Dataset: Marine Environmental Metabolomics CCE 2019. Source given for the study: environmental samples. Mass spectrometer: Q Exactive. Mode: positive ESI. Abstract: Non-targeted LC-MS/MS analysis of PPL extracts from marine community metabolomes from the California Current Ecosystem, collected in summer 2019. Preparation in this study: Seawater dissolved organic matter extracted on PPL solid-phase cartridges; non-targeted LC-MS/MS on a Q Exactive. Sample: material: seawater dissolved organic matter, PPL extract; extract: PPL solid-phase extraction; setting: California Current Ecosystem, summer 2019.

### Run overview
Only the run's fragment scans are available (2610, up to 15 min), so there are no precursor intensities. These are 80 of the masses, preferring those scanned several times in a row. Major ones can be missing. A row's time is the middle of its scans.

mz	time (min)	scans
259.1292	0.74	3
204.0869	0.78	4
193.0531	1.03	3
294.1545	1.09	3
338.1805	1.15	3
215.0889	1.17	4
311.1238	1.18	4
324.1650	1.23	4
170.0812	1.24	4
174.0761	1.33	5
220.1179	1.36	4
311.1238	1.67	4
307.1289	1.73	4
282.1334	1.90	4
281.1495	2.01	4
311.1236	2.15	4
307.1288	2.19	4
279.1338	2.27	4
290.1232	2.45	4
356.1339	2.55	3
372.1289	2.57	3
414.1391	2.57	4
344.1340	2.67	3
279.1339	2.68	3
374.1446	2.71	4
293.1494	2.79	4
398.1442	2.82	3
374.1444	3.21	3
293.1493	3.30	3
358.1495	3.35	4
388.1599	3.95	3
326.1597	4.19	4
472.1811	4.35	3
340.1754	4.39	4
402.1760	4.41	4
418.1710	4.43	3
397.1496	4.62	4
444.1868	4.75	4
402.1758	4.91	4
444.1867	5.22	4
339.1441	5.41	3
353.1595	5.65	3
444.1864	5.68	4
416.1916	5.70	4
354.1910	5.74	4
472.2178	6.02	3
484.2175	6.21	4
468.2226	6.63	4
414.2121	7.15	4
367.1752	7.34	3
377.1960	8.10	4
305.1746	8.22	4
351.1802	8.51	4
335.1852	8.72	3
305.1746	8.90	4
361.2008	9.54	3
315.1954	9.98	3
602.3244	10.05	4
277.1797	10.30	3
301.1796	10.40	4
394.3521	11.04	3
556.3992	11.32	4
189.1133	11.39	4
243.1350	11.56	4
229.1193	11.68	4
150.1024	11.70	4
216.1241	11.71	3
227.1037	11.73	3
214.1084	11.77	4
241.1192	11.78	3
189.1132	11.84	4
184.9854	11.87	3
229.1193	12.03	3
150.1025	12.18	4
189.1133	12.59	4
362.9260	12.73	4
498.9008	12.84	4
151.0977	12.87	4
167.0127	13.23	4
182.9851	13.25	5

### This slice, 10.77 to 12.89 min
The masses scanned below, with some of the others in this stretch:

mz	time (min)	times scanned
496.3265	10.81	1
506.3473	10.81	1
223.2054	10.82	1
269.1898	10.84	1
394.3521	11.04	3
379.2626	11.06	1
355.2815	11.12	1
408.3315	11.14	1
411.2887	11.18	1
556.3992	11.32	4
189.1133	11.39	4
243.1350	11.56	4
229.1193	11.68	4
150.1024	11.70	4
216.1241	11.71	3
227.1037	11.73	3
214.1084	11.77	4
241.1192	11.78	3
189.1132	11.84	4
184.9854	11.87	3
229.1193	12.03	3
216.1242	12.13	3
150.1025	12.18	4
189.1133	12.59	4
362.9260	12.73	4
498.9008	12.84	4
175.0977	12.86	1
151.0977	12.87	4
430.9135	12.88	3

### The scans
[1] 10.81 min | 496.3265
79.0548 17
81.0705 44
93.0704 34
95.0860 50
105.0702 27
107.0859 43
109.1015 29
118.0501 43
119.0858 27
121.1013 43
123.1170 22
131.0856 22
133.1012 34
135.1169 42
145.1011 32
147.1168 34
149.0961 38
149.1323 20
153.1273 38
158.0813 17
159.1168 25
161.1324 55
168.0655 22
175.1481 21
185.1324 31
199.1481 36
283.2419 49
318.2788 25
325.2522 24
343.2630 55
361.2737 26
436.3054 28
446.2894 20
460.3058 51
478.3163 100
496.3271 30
Ion formula C27H46NO7+; adduct and structure open.
Assigned peaks: 79.0548 C6H7+; 81.0705 C6H9+; 93.0704 C7H9+; 95.0860 C7H11+; 105.0702 C8H9+; 107.0859 C8H11+; 109.1015 C8H13+; 118.0501 C4H8NO3+; 119.0858 C9H11+; 121.1013 C9H13+; 123.1170 C9H15+; 131.0856 C10H11+; 135.1169 C10H15+; 147.1168 C11H15+; 149.0961 C10H13O+; 149.1323 C11H17+; 153.1273 C10H17O+; 158.0813 C7H12NO3+; 159.1168 C12H15+; 161.1324 C12H17+; 168.0655 C8H10NO3+; 175.1481 C13H19+; 185.1324 C14H17+; 199.1481 C15H19+; 283.2419 C21H31+; 318.2788 C21H36NO+; 343.2630 C23H35O2+; 361.2737 C23H37O3+; 436.3054 C25H42NO5+; 460.3058 C27H42NO5+; 478.3163 C27H44NO6+; 496.3271 C27H46NO7+ precursor

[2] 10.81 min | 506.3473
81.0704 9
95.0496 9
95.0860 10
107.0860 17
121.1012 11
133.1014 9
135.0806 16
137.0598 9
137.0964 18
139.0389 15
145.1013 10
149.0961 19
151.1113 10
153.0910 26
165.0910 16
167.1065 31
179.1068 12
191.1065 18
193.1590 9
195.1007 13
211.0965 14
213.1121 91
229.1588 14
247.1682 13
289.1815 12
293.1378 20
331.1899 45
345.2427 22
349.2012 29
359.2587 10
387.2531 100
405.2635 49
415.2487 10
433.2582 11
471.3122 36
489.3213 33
Ion formula C29H48NO6+; adduct and structure open.
Assigned peaks: 81.0704 C6H9+; 95.0496 C6H7O+; 95.0860 C7H11+; 107.0860 C8H11+; 121.1012 C9H13+; 135.0806 C9H11O+; 137.0598 C8H9O2+; 137.0964 C9H13O+; 139.0389 C7H7O3+; 149.0961 C10H13O+; 151.1113 C10H15O+; 153.0910 C9H13O2+; 165.0910 C10H13O2+; 167.1065 C10H15O2+; 179.1068 C11H15O2+; 191.1065 C12H15O2+; 193.1590 C13H21O+; 211.0965 C11H15O4+; 213.1121 C11H17O4+; 229.1588 C16H21O+; 289.1815 C18H25O3+; 331.1899 C20H27O4+; 345.2427 C22H33O3+; 349.2012 C20H29O5+; 359.2587 C23H35O3+; 387.2531 C24H35O4+; 405.2635 C24H37O5+; 433.2582 C25H37O6+; 471.3122 C29H43O5+; 489.3213 C29H45O6+

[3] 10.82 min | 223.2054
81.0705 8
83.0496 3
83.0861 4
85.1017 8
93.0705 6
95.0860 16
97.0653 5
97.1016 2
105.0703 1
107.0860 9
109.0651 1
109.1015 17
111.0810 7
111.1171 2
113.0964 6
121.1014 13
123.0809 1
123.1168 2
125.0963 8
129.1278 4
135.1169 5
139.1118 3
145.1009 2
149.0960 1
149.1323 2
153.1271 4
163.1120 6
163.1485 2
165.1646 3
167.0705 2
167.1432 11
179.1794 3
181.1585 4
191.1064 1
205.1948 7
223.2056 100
Ion C15H27O+, likely [M+H]+ of C15H26O; structure open.
Assigned peaks: 81.0705 C6H9+; 83.0496 C5H7O+; 83.0861 C6H11+; 85.1017 C6H13+; 93.0705 C7H9+; 95.0860 C7H11+; 97.0653 C6H9O+; 97.1016 C7H13+; 105.0703 C8H9+; 107.0860 C8H11+; 109.0651 C7H9O+; 109.1015 C8H13+; 111.0810 C7H11O+; 111.1171 C8H15+; 113.0964 C7H13O+; 121.1014 C9H13+; 123.0809 C8H11O+; 123.1168 C9H15+; 125.0963 C8H13O+; 129.1278 C8H17O+; 135.1169 C10H15+; 139.1118 C9H15O+; 149.1323 C11H17+; 153.1271 C10H17O+; 163.1485 C12H19+; 165.1646 C12H21+; 167.1432 C11H19O+; 179.1794 C13H23+; 181.1585 C12H21O+; 205.1948 C15H25+; 223.2056 C15H27O+ precursor

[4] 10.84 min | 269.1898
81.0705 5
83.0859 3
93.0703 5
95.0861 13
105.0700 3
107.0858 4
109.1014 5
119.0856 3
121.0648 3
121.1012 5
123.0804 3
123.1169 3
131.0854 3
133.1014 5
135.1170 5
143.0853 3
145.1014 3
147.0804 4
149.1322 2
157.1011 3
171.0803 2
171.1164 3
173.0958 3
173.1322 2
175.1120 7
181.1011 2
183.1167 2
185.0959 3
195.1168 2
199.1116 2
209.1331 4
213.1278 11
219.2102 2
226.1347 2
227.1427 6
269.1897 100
Ion formula C19H25O+; adduct and structure open.
Assigned peaks: 81.0705 C6H9+; 83.0859 C6H11+; 93.0703 C7H9+; 95.0861 C7H11+; 105.0700 C8H9+; 107.0858 C8H11+; 109.1014 C8H13+; 119.0856 C9H11+; 121.0648 C8H9O+; 121.1012 C9H13+; 123.0804 C8H11O+; 123.1169 C9H15+; 131.0854 C10H11+; 135.1170 C10H15+; 143.0853 C11H11+; 147.0804 C10H11O+; 149.1322 C11H17+; 171.0803 C12H11O+; 171.1164 C13H15+; 173.1322 C13H17+; 175.1120 C12H15O+; 181.1011 C14H13+; 183.1167 C14H15+; 185.0959 C13H13O+; 195.1168 C15H15+; 199.1116 C14H15O+; 209.1331 C16H17+; 213.1278 C15H17O+; 227.1427 C16H19O+; 269.1897 C19H25O+ precursor

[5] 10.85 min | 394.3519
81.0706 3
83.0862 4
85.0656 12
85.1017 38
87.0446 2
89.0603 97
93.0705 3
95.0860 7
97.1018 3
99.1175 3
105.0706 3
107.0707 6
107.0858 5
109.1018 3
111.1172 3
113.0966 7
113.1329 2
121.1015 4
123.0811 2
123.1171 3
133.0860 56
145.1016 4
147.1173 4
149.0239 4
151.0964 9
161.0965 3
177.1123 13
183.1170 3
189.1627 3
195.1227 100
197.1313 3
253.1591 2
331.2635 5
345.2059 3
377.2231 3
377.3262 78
Ion C21H48NO5+, likely [M+NH4]+ of C21H44O5; structure open.
Assigned peaks: 85.0656 C5H9O+; 85.1017 C6H13+; 95.0860 C7H11+; 107.0707 C4H11O3+; 107.0858 C8H11+; 113.0966 C7H13O+; 121.1015 C9H13+; 147.1173 C11H15+; 151.0964 C6H15O4+; 195.1227 C8H19O5+; 377.3262 C21H45O5+
Structure candidates for C21H44O5 [M+NH4]+, most likely first: 2-[2-[2-(2-tridecoxyethoxy)ethoxy]ethoxy]ethanol, CCCCCCCCCCCCCOCCOCCOCCOCCO, p=39%; 2-[2-[2-[2-(11-methyldodecoxy)ethoxy]ethoxy]ethoxy]ethanol, CC(C)CCCCCCCCCCOCCOCCOCCOCCO, p=11%; CCCCCCCCCC(C)CCOCCOCCOCCOCCO (in silico), p=3%; not listed, p=47%

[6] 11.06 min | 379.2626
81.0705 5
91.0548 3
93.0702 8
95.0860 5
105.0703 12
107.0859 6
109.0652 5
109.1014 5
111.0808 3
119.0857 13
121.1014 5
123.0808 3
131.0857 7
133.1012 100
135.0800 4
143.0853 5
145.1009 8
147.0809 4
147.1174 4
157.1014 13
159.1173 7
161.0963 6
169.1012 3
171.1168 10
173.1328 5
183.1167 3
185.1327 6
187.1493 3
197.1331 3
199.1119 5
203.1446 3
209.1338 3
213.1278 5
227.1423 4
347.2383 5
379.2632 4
Ion formula probably C26H35O2+.
Assigned peaks: 81.0705 C6H9+; 93.0702 C7H9+; 95.0860 C7H11+; 105.0703 C8H9+; 107.0859 C8H11+; 109.0652 C7H9O+; 109.1014 C8H13+; 119.0857 C9H11+; 121.1014 C9H13+; 131.0857 C10H11+; 143.0853 C11H11+; 159.1173 C12H15+; 161.0963 C11H13O+; 171.1168 C13H15+; 173.1328 C13H17+; 185.1327 C14H17+; 199.1119 C14H15O+; 213.1278 C15H17O+; 347.2383 C25H31O+; 379.2632 C26H35O2+ precursor

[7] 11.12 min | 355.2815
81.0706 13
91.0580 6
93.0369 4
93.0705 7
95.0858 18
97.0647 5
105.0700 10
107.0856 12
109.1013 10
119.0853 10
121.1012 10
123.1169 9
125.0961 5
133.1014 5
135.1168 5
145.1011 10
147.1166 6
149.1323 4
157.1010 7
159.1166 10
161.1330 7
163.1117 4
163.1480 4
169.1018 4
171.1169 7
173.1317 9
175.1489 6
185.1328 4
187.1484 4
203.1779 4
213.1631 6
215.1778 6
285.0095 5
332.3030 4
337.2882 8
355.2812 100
Ion C19H40NaO4+, likely [M+Na]+ of C19H40O4; structure open. This ion alone may not settle the call.
Assigned peaks: 81.0706 C6H9+; 93.0705 C7H9+; 95.0858 C7H11+; 97.0647 C6H9O+; 105.0700 C8H9+; 107.0856 C8H11+; 109.1013 C8H13+; 119.0853 C9H11+; 121.1012 C9H13+; 123.1169 C9H15+; 125.0961 C8H13O+; 135.1168 C10H15+; 147.1166 C11H15+; 149.1323 C11H17+; 161.1330 C12H17+; 163.1480 C12H19+; 175.1489 C13H19+; 355.2812 C19H40NaO4+ precursor

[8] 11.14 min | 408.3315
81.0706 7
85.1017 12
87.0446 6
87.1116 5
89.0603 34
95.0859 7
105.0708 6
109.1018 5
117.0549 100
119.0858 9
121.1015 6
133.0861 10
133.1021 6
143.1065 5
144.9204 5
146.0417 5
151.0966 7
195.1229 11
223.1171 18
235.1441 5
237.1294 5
Ion C21H46NO6+, likely [M+NH4]+ of C21H42O6; structure open. Class: Carboxylic acids and derivatives.
Assigned peaks: 81.0706 C6H9+; 85.1017 C6H13+; 87.0446 C4H7O2+; 95.0859 C7H11+; 105.0708 C8H9+; 109.1018 C8H13+; 117.0549 C5H9O3+; 119.0858 C9H11+; 121.1015 C9H13+; 143.1065 C8H15O2+; 151.0966 C6H15O4+; 195.1229 C8H19O5+
Structure candidates for C21H42O6 [M+NH4]+, most likely first: methyl 2-[2-[2-(2-dodecoxyethoxy)ethoxy]ethoxy]acetate, CCCCCCCCCCCCOCCOCCOCCOCC(=O)OC, p=46%; 2-[2-[2-(2-dodecoxyethoxy)ethoxy]ethoxy]ethyl formate, CCCCCCCCCCCCOCCOCCOCCOCCOC=O, p=5%; not listed, p=49%

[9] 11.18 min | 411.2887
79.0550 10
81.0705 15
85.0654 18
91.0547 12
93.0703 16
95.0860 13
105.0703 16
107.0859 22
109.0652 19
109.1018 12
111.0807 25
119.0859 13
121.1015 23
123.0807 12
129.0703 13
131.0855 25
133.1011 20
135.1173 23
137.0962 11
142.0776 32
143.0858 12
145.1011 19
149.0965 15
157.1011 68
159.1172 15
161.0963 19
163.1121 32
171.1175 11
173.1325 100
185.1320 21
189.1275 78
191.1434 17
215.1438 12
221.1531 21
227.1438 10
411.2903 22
Ion formula C27H39O3+; adduct and structure open.
Assigned peaks: 79.0550 C6H7+; 81.0705 C6H9+; 85.0654 C5H9O+; 91.0547 C7H7+; 93.0703 C7H9+; 95.0860 C7H11+; 105.0703 C8H9+; 107.0859 C8H11+; 109.0652 C7H9O+; 109.1018 C8H13+; 111.0807 C7H11O+; 119.0859 C9H11+; 121.1015 C9H13+; 123.0807 C8H11O+; 129.0703 C10H9+; 131.0855 C10H11+; 135.1173 C10H15+; 137.0962 C9H13O+; 142.0776 C11H10+•; 143.0858 C11H11+; 149.0965 C10H13O+; 159.1172 C12H15+; 161.0963 C11H13O+; 163.1121 C11H15O+; 171.1175 C13H15+; 173.1325 C13H17+; 185.1320 C14H17+; 189.1275 C13H17O+; 191.1434 C13H19O+; 215.1438 C15H19O+; 227.1438 C16H19O+; 411.2903 C27H39O3+ precursor

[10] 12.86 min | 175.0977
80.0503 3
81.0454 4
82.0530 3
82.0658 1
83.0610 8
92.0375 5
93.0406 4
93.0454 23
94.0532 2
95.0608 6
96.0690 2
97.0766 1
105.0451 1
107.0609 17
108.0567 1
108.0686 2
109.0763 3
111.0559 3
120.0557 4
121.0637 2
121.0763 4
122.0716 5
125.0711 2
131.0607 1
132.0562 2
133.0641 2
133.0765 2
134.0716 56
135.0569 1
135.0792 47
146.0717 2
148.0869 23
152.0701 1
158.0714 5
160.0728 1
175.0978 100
Ion formula C9H11N4+; adduct and structure open.
Assigned peaks: 80.0503 C5H6N+; 81.0454 C4H5N2+; 83.0610 C4H7N2+; 93.0454 C5H5N2+; 95.0608 C5H7N2+; 107.0609 C6H7N2+; 109.0763 C6H9N2+; 120.0557 C6H6N3+; 121.0763 C7H9N2+; 122.0716 C6H8N3+; 133.0765 C8H9N2+; 134.0716 C7H8N3+; 135.0792 C7H9N3+•; 148.0869 C8H10N3+; 158.0714 C9H8N3+; 175.0978 C9H11N4+ precursor

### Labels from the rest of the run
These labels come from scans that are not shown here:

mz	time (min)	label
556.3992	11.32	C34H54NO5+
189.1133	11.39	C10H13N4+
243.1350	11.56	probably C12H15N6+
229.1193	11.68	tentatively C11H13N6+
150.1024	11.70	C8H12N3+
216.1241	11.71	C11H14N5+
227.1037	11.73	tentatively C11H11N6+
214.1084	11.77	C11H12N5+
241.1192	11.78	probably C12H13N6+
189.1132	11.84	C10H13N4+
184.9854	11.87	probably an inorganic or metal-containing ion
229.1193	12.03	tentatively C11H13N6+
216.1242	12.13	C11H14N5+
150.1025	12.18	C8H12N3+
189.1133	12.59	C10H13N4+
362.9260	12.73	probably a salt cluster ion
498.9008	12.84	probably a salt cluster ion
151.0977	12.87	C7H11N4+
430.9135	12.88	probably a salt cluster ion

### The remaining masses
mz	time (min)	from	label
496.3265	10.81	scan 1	C27H46NO7+
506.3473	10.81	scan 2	C29H48NO6+
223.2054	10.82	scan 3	probably C15H26O [M+H]+
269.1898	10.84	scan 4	C19H25O+
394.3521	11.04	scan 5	probably C21H44O5 [M+NH4]+, in a PEG-type series, so probably a contaminant
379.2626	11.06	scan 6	tentatively C26H35O2+
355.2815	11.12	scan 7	probably C19H40O4 [M+Na]+
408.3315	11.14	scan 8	probably C21H42O6 [M+NH4]+
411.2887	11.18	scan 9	C27H39O3+
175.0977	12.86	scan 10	C9H11N4+